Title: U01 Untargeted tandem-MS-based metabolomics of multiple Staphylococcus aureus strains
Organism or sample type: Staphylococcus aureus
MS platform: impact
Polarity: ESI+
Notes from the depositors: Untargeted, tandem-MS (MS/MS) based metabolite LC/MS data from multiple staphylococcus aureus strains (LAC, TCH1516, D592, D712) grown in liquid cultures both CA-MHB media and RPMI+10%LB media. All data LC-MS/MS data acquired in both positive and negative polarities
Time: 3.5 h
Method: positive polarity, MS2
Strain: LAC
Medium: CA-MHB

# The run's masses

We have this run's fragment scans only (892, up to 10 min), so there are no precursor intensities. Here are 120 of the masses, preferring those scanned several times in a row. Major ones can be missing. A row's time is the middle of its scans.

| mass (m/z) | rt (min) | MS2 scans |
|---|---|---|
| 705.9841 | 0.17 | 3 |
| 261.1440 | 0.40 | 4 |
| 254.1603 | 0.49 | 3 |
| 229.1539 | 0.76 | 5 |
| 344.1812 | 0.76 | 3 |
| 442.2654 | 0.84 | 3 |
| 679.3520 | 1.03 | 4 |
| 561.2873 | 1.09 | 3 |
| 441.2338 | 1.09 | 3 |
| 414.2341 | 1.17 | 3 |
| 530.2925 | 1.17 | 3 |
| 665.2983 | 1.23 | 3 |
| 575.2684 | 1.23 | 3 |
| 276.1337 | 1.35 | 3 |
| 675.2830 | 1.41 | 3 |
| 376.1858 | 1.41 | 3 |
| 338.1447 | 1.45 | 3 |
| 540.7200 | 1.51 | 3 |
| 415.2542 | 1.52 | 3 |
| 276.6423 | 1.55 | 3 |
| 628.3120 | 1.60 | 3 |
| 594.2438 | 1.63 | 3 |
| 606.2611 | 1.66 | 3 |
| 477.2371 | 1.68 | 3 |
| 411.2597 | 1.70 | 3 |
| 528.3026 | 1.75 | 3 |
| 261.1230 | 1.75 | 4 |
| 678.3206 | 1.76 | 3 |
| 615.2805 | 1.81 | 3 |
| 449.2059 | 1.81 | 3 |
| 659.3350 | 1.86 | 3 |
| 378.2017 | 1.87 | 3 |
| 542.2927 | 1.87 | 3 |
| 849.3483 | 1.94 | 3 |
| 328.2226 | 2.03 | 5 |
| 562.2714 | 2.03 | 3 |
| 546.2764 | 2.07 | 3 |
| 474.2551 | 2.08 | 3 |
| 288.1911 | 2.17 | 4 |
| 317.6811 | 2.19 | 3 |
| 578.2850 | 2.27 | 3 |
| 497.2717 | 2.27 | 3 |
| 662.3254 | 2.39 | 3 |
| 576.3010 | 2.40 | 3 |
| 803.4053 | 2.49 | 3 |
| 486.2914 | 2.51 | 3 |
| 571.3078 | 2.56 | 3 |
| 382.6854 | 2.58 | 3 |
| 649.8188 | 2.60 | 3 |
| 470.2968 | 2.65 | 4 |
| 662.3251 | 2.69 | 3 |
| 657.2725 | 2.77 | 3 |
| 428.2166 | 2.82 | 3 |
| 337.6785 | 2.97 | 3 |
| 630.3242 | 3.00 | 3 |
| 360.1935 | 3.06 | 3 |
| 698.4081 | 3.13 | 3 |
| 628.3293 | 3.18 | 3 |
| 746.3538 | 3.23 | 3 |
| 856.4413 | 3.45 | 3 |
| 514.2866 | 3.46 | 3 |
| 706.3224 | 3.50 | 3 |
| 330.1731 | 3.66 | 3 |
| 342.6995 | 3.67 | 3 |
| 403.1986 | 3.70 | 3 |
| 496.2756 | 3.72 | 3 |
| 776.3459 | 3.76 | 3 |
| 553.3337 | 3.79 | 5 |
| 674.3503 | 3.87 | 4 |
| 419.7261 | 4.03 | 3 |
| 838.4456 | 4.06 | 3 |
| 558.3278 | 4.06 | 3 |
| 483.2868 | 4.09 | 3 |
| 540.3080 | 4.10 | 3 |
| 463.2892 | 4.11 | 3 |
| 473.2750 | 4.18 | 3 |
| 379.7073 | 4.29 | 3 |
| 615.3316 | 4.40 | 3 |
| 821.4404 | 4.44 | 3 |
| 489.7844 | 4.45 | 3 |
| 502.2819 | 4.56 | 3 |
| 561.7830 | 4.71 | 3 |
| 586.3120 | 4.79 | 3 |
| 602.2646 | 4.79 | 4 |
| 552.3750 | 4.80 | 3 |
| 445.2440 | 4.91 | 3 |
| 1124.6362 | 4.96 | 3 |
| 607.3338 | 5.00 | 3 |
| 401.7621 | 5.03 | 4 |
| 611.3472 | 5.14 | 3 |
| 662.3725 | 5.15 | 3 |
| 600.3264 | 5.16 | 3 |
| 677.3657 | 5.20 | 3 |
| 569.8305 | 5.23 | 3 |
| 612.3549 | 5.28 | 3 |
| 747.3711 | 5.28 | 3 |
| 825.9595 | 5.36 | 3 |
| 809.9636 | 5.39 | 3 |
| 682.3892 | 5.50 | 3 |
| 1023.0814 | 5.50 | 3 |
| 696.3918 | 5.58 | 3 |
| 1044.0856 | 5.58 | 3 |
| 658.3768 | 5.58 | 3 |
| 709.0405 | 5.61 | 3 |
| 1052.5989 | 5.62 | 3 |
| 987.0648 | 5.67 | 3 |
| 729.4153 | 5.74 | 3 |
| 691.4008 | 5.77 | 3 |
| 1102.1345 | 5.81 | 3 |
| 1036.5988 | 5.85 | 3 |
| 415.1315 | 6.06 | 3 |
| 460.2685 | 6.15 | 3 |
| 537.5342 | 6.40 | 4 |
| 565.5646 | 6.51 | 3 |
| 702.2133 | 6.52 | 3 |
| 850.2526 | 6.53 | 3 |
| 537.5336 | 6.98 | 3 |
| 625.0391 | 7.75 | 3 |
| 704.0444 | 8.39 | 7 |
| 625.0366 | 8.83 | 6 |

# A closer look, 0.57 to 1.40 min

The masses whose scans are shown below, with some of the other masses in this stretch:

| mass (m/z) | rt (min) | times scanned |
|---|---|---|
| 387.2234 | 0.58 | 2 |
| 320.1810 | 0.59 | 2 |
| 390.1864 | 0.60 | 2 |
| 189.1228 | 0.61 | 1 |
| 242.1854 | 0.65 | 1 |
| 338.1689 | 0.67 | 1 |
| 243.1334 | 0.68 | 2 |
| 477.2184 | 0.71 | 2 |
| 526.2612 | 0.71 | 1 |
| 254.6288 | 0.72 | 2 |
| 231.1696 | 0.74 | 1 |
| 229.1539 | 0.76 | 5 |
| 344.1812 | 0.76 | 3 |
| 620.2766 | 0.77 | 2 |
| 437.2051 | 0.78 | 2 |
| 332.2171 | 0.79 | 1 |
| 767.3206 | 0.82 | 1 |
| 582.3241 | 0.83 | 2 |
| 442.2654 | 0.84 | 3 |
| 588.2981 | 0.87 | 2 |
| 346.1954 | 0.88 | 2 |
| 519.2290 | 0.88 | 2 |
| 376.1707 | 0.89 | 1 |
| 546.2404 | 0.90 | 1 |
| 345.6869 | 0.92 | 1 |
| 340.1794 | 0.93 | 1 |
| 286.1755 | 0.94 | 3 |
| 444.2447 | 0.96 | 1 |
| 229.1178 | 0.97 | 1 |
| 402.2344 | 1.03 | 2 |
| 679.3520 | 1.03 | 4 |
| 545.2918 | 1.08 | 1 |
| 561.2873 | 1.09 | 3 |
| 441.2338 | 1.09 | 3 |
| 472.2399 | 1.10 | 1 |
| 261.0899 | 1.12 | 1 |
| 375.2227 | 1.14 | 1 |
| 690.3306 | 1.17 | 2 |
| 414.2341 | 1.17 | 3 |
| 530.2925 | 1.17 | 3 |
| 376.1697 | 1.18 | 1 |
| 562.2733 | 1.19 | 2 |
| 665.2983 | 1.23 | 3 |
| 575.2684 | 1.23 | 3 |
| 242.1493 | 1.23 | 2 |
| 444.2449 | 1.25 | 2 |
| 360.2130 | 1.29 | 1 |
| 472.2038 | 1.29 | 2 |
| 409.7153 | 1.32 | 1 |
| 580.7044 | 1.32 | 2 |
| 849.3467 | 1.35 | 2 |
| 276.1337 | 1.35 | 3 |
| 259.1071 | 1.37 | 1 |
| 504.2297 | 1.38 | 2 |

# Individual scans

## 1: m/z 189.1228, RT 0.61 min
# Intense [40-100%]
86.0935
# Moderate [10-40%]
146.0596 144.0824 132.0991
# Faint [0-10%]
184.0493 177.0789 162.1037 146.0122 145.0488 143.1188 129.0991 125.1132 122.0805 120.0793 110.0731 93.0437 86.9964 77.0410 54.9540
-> Composition C8H17N2O3+; not identified further. A better scan would help confirm this. Some main peaks are unassigned, so the spectrum may be mixed.

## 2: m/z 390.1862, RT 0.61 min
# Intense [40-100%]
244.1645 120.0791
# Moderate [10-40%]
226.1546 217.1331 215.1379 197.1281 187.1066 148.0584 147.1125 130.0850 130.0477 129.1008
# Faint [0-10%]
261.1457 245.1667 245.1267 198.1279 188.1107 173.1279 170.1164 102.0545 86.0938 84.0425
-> Tentatively Glu-Leu-Glu, CC(C)CC(NC(=O)C(N)CCC(=O)O)C(=O)NC(CCC(=O)O)C(=O)O or a related isomer (C16H27N3O8, [M+H]+).
Annotated peaks: 84.0425 = C4H6NO+ | 102.0545 = C4H8NO2+ | 120.0791 = C8H10N+ | 129.1008 = C6H13N2O+ | 130.0477 = C5H8NO3+ | 130.0850 = C6H12NO2+ | 147.1125 = C6H15N2O2+ | 148.0584 = C5H10NO4+ | 170.1164 = C9H16NO2+ | 173.1279 = C8H17N2O2+ | 187.1066 = C8H15N2O3+ | 197.1281 = C10H17N2O2+ | 215.1379 = C10H19N2O3+ | 217.1331 = C13H17N2O+ | 244.1645 = C11H22N3O3+ | 245.1267 = C14H17N2O2+

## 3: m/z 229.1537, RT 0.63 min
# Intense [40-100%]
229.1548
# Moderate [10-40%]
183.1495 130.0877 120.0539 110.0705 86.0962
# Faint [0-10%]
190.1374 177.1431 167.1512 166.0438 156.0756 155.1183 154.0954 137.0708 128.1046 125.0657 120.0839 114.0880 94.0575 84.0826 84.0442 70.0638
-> Ion formula probably C11H21N2O3+. Possibly formed in the source.

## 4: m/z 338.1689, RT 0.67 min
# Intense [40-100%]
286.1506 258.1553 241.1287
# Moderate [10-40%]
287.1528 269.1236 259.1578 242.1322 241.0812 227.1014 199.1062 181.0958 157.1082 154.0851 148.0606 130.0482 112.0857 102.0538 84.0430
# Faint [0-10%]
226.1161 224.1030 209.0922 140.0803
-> Low-mass fragments fit 102.0538 C4H8NO2+.

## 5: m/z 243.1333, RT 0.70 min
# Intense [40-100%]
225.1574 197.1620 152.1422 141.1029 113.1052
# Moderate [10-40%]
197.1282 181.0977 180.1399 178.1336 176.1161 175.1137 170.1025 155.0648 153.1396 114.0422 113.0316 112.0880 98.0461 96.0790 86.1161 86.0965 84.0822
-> Ion formula probably C11H19N2O4+. A better scan would help confirm this.

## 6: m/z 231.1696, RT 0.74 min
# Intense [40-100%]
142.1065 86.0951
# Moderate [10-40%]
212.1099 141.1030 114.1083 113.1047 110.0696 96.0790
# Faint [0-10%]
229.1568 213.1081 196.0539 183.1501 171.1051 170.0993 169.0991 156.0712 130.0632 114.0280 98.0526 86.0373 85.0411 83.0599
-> Ion formula probably C11H23N2O3+.

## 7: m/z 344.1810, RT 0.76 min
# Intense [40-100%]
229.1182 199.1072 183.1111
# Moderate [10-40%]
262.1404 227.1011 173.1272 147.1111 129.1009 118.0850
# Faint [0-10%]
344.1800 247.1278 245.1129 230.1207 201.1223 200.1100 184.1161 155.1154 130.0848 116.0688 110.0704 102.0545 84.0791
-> Tentatively Pro-Glu-Val, CC(C)C(NC(=O)C(CCC(=O)O)NC(=O)C1CCCN1)C(=O)O or a related isomer (C15H25N3O6, [M+H]+).
Annotated peaks: 84.0791 = C5H10N+ | 102.0545 = C4H8NO2+ | 110.0704 = C5H8N3+ | 116.0688 = C5H10NO2+ | 118.0850 = C5H12NO2+ | 129.1009 = C6H13N2O+ | 130.0848 = C6H12NO2+ | 147.1111 = C6H15N2O2+ | 155.1154 = C8H15N2O+ | 173.1272 = C8H17N2O2+ | 183.1111 = C9H15N2O2+ | 199.1072 = C9H15N2O3+ | 201.1223 = C9H17N2O3+ | 227.1011 = C10H15N2O4+ | 229.1182 = C10H17N2O4+ | 245.1129 = C10H17N2O5+ (C5H9NO lost) | 247.1278 = C10H19N2O5+ (C5H7NO lost) | 344.1800 = precursor

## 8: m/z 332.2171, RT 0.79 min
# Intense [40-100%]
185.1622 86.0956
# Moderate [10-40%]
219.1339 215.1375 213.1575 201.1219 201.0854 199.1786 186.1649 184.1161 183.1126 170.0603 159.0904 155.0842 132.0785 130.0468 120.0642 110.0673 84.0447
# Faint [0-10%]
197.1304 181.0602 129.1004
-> Ion formula probably C15H30N3O5+.
Ranked candidates for C15H29N3O5 [M+H]+: Leu-Val-Thr, CC(C)CC(N)C(=O)NC(C(=O)NC(C(=O)O)C(C)O)C(C)C 0.14 | Leu-Thr-Val, CC(C)CC(N)C(=O)NC(C(=O)NC(C(=O)O)C(C)C)C(C)O 0.08 | Leu-Ile-Ser, CCC(C)C(NC(=O)C(N)CC(C)C)C(=O)NC(CO)C(=O)O 0.07 | not listed 0.71
Annotated peaks: 84.0447 = C4H6NO+ | 86.0956 = C5H12N+ | 120.0642 = C4H10NO3+ | 129.1004 = C6H13N2O+ | 132.0785 = C9H10N+ | 155.0842 = C12H11+ | 159.0904 = C10H11N2+ | 181.0602 = C8H9N2O3+ | 183.1126 = C9H15N2O2+ | 185.1622 = C10H21N2O+ | 199.1786 = C11H23N2O+ | 201.0854 = C8H13N2O4+ | 201.1219 = C9H17N2O3+ | 213.1575 = C11H21N2O2+ | 215.1375 = C10H19N2O3+ | 219.1339 = C9H19N2O4+

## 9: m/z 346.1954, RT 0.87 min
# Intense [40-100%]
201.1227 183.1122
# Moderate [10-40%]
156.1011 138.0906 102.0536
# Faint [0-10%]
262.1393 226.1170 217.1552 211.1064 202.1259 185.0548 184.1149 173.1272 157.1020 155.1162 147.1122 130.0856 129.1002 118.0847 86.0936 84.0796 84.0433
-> C15H28N3O6+; most likely C15H27N3O6 as [M+H]+. No structure assigned.
Ranked candidates for C15H27N3O6 [M+H]+: Glu-Val-Val, CC(C)C(NC(=O)C(NC(=O)C(N)CCC(=O)O)C(C)C)C(=O)O 0.47 | not listed 0.53
Annotated peaks: 84.0433 = C4H6NO+ | 102.0536 = C4H8NO2+ | 118.0847 = C5H12NO2+ | 129.1002 = C6H13N2O+ | 130.0856 = C6H12NO2+ | 138.0906 = C8H12NO+ | 147.1122 = C6H15N2O2+ | 155.1162 = C8H15N2O+ | 156.1011 = C8H14NO2+ | 173.1272 = C8H17N2O2+ | 183.1122 = C9H15N2O2+ | 201.1227 = C9H17N2O3+ | 211.1064 = C10H15N2O3+

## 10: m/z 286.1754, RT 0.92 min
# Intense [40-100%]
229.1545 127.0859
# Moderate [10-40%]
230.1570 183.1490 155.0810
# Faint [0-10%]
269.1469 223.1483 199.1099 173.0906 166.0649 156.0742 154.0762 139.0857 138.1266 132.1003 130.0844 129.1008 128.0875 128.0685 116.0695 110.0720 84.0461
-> Composition C13H24N3O4+; not identified further. A better scan would help confirm this.
Annotated peaks: 116.0695 = C5H10NO2+ | 127.0859 = C6H11N2O+ | 128.0685 = C6H10NO2+ | 129.1008 = C6H13N2O+ | 130.0844 = C6H12NO2+ | 155.0810 = C7H11N2O2+ | 183.1490 = C10H19N2O+ | 229.1545 = C11H21N2O3+ (C2H3NO lost) | 269.1469 = C13H21N2O4+ (NH3 lost)

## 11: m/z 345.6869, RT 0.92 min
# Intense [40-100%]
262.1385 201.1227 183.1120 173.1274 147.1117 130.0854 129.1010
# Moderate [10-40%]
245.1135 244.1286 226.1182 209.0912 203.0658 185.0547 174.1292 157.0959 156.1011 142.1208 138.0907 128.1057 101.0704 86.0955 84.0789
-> Low-mass fragments fit 101.0704 C4H9N2O+, 86.0955 C5H12N+, 84.0789 C5H10N+.

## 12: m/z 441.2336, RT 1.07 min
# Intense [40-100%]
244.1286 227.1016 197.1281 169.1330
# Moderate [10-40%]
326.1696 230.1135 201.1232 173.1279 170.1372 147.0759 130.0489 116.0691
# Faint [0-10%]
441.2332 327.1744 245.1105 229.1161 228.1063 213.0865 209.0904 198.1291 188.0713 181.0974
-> C20H33N4O7+; most likely C20H32N4O7 as [M+H]+. No structure assigned. A better scan would help confirm this.
Annotated peaks: 116.0691 = C5H10NO2+ | 130.0489 = C5H8NO3+ | 147.0759 = C5H11N2O3+ | 169.1330 = C9H17N2O+ | 173.1279 = C8H17N2O2+ | 197.1281 = C10H17N2O2+ | 201.1232 = C9H17N2O3+ | 209.0904 = C10H13N2O3+ | 213.0865 = C9H13N2O4+ | 227.1016 = C10H15N2O4+ | 229.1161 = C10H17N2O4+ | 326.1696 = C15H24N3O5+ | 441.2332 = precursor

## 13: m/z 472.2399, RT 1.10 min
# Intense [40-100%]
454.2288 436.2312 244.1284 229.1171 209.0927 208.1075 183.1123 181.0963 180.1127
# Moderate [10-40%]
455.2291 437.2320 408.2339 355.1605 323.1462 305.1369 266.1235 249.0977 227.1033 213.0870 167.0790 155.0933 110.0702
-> Ion formula probably C20H34N5O8+. A better scan would help confirm this.
Annotated peaks: 110.0702 = C5H8N3+ | 180.1127 = C9H14N3O+ | 181.0963 = C9H13N2O2+ | 183.1123 = C9H15N2O2+ | 213.0870 = C9H13N2O4+ | 229.1171 = C10H17N2O4+ | 244.1284 = C10H18N3O4+ | 305.1369 = C17H21O5+ | 454.2288 = C20H32N5O7+ (H2O lost)

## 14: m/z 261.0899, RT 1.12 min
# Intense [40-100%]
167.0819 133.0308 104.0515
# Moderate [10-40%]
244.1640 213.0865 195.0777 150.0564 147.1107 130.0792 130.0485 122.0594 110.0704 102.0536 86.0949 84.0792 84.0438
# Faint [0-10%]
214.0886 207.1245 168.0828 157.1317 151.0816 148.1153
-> C10H17N2O4S+; most likely C10H16N2O4S as [M+H]+. No structure assigned. Likely class: Carboxylic acids and derivatives.
Ranked candidates for C10H16N2O4S [M+H]+: PyroGlu-Met, CSCCC(NC(=O)C1CCC(=O)N1)C(=O)O 0.36 | not listed 0.64
Annotated peaks: 84.0438 = C4H6NO+ | 84.0792 = C5H10N+ | 86.0949 = C5H12N+ | 102.0536 = C4H8NO2+ | 104.0515 = C4H10NS+ | 122.0594 = C7H8NO+ | 130.0485 = C5H8NO3+ | 133.0308 = C5H9O2S+ | 147.1107 = C6H15N2O2+ | 150.0564 = C5H12NO2S+ | 157.1317 = C8H17N2O+ | 195.0777 = C6H15N2O3S+ (C4H2O lost) | 213.0865 = C9H13N2O4+ (CH4S lost)

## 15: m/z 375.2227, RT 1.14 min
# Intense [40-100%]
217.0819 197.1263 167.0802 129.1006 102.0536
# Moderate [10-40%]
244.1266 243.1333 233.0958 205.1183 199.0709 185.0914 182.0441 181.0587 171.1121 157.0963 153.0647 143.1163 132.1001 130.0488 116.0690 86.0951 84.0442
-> C16H31N4O6+; most likely C16H30N4O6 as [M+H]+. No structure assigned.
Annotated peaks: 84.0442 = C4H6NO+ | 86.0951 = C5H12N+ | 102.0536 = C4H8NO2+ | 116.0690 = C5H10NO2+ | 129.1006 = C6H13N2O+ | 130.0488 = C5H8NO3+ | 132.1001 = C6H14NO2+ | 143.1163 = C7H15N2O+ | 153.0647 = C7H9N2O2+ | 157.0963 = C7H13N2O2+ | 167.0802 = C8H11N2O2+ | 171.1121 = C8H15N2O2+ | 181.0587 = C8H9N2O3+ | 182.0441 = C8H8NO4+ | 185.0914 = C8H13N2O3+ | 197.1263 = C10H17N2O2+ | 199.0709 = C8H11N2O4+ | 205.1183 = C8H17N2O4+ | 217.0819 = C8H13N2O5+ | 243.1333 = C11H19N2O4+ | 244.1266 = C10H18N3O4+

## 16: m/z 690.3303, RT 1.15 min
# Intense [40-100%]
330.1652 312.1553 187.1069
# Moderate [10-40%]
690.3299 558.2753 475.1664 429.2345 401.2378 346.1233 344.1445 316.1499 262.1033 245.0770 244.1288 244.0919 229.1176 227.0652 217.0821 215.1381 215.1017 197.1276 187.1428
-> C28H48N7O13+; most likely C28H47N7O13 as [M+H]+. No structure assigned.
Annotated peaks: 187.1069 = C8H15N2O3+ | 187.1428 = C9H19N2O2+ | 197.1276 = C10H17N2O2+ | 215.1381 = C10H19N2O3+ | 475.1664 = C18H27N4O11+ | 690.3299 = precursor

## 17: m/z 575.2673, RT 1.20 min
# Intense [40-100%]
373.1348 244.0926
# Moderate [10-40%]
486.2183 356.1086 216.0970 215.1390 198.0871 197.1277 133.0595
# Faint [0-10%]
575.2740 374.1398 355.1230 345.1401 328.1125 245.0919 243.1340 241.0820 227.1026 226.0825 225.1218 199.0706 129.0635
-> Ion formula probably C23H39N6O11+.
Annotated peaks: 133.0595 = C4H9N2O3+ | 197.1277 = C10H17N2O2+ | 215.1390 = C10H19N2O3+ | 216.0970 = C8H14N3O4+ | 225.1218 = C11H17N2O3+ | 245.0919 = C13H13N2O3+ | 328.1125 = C13H18N3O7+ | 345.1401 = C13H21N4O7+ | 356.1086 = C14H18N3O8+ | 373.1348 = C14H21N4O8+

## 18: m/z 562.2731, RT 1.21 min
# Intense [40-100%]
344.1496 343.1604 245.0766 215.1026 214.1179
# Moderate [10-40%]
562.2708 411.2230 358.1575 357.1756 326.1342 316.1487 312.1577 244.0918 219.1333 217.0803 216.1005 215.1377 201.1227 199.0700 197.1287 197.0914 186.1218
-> C23H40N5O11+; most likely C23H39N5O11 as [M+H]+. No structure assigned.
Annotated peaks: 186.1218 = C8H16N3O2+ | 197.0914 = C9H13N2O3+ | 199.0700 = C8H11N2O4+ | 201.1227 = C9H17N2O3+ | 214.1179 = C9H16N3O3+ | 215.1026 = C9H15N2O4+ | 215.1377 = C10H19N2O3+ | 216.1005 = C13H14NO2+ | 217.0803 = C8H13N2O5+ | 219.1333 = C9H19N2O4+ | 244.0918 = C9H14N3O5+ | 245.0766 = C9H13N2O6+ | 316.1487 = C13H22N3O6+ | 326.1342 = C14H20N3O6+ | 343.1604 = C14H23N4O6+ | 344.1496 = C12H26NO10+ | 358.1575 = C15H24N3O7+ | 562.2708 = precursor

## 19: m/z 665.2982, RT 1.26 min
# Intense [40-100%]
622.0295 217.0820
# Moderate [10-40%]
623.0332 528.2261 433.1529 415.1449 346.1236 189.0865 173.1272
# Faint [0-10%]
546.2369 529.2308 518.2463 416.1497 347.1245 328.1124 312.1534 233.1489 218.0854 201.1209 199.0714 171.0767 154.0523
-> C26H45N6O14+; most likely C26H44N6O14 as [M+H]+. No structure assigned.
Annotated peaks: 173.1272 = C8H17N2O2+ | 201.1209 = C9H17N2O3+ | 312.1534 = C14H22N3O5+ | 328.1124 = C13H18N3O7+ | 546.2369 = C22H36N5O11+

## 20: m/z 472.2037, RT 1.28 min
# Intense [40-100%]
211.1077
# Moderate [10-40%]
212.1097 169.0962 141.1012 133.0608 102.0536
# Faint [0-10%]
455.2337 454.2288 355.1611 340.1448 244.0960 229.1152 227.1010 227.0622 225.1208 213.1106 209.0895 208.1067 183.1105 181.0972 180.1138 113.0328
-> C19H30N5O9+; most likely C19H29N5O9 as [M+H]+. No structure assigned. A better scan would help confirm this.
Annotated peaks: 102.0536 = C4H8NO2+ | 113.0328 = C4H5N2O2+ | 133.0608 = C4H9N2O3+ | 141.1012 = C7H13N2O+ | 169.0962 = C8H13N2O2+ | 181.0972 = C9H13N2O2+ | 183.1105 = C9H15N2O2+ | 208.1067 = C10H14N3O2+ | 209.0895 = C10H13N2O3+ | 211.1077 = C10H15N2O3+ | 244.0960 = C14H14NO3+

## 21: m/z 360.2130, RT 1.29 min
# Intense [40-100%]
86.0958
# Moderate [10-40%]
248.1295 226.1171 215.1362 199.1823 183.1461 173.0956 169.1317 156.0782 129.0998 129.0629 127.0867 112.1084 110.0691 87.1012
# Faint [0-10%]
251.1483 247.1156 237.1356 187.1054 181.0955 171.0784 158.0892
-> C16H30N3O6+; most likely C16H29N3O6 as [M+H]+. No structure assigned. A better scan would help confirm this.
Ranked candidates for C16H29N3O6 [M+H]+: Ile-Ile-Asp, CCC(C)C(N)C(=O)NC(C(=O)NC(CC(=O)O)C(=O)O)C(C)CC 0.04 | Ile-Leu-Asp, CCC(C)C(N)C(=O)NC(CC(C)C)C(=O)NC(CC(=O)O)C(=O)O 0.04 | Leu-Ile-Asp, CCC(C)C(NC(=O)C(N)CC(C)C)C(=O)NC(CC(=O)O)C(=O)O 0.04 | Leu-Leu-Asp, CC(C)CC(N)C(=O)NC(CC(C)C)C(=O)NC(CC(=O)O)C(=O)O 0.03 | not listed 0.85
Annotated peaks: 86.0958 = C5H12N+ | 110.0691 = C5H8N3+ | 127.0867 = C6H11N2O+ | 156.0782 = C11H10N+ | 169.1317 = C9H17N2O+ | 171.0784 = C12H11O+ | 173.0956 = C12H13O+ | 181.0955 = C9H13N2O2+ | 183.1461 = C10H19N2O+ | 187.1054 = C8H15N2O3+ | 215.1362 = C10H19N2O3+ | 226.1171 = C10H16N3O3+ | 247.1156 = C11H19O6+ | 251.1483 = C11H23O6+

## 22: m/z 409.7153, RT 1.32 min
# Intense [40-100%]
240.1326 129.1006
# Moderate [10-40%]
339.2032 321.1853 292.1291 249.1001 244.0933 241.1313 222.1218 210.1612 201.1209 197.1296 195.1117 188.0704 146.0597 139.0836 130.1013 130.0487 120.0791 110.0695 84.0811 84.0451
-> Low-mass fragments fit 130.0487 C5H8NO3+, 84.0811 C5H10N+, 84.0451 C4H6NO+. Commonly read as 84.0451 (glutamate or glutamine fragment), though other structures fit.

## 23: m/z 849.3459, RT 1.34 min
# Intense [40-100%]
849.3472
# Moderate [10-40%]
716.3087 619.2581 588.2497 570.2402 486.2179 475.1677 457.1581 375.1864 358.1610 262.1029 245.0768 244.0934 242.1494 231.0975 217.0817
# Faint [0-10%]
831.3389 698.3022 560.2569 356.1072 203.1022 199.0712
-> Ion formula probably C33H53N8O18+.

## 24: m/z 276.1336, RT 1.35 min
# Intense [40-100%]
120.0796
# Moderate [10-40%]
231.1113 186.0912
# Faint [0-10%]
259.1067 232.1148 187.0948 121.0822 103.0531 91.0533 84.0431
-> Tentatively Cyclo(S-Phe-S-Gln), NC(=O)CCC1NC(=O)C(Cc2ccccc2)NC1=O or a related isomer (C14H17N3O3, [M+H]+).
Annotated peaks: 84.0431 = C4H6NO+ | 103.0531 = C8H7+ | 120.0796 = C8H10N+ | 186.0912 = C12H12NO+ (C2H6N2O2 lost) | 231.1113 = C13H15N2O2+ (CH3NO lost)

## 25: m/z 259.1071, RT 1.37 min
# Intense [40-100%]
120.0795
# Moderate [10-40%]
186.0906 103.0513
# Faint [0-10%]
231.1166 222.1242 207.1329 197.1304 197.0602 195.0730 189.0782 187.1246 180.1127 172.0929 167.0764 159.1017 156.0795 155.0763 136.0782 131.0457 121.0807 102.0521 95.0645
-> Appears at about the same time as scan 24, and together they fit one molecule, C14H17N3O3, as [M+H]+ there and [M+H-NH3]+ here. That would make the ion C14H15N2O3+.
Annotated peaks: 120.0795 = C8H10N+ | 156.0795 = C11H10N+ | 186.0906 = C12H12NO+ (C2H3NO2 lost)

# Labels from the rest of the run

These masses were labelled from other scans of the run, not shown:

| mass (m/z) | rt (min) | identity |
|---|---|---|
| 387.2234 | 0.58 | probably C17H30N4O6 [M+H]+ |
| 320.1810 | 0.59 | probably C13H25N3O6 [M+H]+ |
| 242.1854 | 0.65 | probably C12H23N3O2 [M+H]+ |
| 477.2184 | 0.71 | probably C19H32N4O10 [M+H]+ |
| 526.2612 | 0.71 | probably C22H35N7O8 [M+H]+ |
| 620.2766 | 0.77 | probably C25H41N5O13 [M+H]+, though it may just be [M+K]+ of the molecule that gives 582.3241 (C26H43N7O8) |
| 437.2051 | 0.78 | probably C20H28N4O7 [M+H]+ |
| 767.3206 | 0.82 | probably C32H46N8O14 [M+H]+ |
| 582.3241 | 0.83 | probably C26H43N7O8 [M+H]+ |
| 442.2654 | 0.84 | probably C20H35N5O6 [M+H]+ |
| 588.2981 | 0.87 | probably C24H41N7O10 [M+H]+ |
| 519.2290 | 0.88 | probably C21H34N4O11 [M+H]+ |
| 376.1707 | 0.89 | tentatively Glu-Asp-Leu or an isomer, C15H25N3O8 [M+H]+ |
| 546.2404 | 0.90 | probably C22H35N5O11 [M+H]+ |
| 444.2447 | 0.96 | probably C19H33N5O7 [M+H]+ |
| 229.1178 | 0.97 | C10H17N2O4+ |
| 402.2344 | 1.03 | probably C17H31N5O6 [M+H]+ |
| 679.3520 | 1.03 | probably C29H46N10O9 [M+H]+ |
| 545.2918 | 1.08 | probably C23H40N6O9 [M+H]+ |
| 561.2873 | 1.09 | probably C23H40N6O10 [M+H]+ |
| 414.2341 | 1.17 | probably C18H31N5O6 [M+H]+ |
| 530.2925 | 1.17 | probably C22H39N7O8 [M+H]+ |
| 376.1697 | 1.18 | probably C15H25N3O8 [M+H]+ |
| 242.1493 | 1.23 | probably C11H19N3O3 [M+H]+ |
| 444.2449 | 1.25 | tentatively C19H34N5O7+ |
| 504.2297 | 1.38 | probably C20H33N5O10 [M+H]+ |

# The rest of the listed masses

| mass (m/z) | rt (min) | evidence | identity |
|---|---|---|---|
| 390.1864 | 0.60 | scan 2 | tentatively Glu-Leu-Glu or an isomer, C16H27N3O8 [M+H]+ |
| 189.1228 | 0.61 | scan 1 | probably C8H17N2O3+ (the spectrum may be mixed) |
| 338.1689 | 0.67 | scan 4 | unknown |
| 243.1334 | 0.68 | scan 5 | tentatively C11H19N2O4+ |
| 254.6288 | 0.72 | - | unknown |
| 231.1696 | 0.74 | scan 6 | tentatively C11H23N2O3+ |
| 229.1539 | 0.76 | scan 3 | tentatively C11H21N2O3+ |
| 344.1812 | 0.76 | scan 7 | tentatively Pro-Glu-Val or an isomer, C15H25N3O6 [M+H]+ |
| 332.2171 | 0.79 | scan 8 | tentatively C15H30N3O5+ |
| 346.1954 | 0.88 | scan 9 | probably C15H27N3O6 [M+H]+ |
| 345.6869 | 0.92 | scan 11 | unknown |
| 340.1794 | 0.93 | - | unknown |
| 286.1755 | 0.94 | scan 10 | probably C13H24N3O4+ |
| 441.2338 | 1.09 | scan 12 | probably C20H32N4O7 [M+H]+ |
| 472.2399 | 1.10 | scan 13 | tentatively C20H34N5O8+ |
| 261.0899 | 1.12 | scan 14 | probably C10H16N2O4S [M+H]+ |
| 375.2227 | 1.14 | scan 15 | probably C16H30N4O6 [M+H]+ |
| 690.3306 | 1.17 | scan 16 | probably C28H47N7O13 [M+H]+ |
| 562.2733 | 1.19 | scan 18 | probably C23H39N5O11 [M+H]+ |
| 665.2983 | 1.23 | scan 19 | probably C26H44N6O14 [M+H]+ |
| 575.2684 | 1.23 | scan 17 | tentatively C23H39N6O11+ |
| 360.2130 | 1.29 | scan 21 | probably C16H29N3O6 [M+H]+ |
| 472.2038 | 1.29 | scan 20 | probably C19H29N5O9 [M+H]+ |
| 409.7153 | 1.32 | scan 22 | unknown |
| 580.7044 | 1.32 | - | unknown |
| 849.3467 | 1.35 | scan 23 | tentatively C33H53N8O18+ |
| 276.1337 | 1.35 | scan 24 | tentatively Cyclo(S-Phe-S-Gln) or an isomer, C14H17N3O3 [M+H]+ |
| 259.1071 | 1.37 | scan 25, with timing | probably [M+H-NH3]+ of the molecule that gives 276.1337 (tentatively Cyclo(S-Phe-S-Gln) or an isomer) |

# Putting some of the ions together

- At 1.35 min, 2 masses probably come from one molecule, tentatively Cyclo(S-Phe-S-Gln) or an isomer (C14H17N3O3): 276.1337 [M+H]+ and 259.1071 [M+H-NH3]+.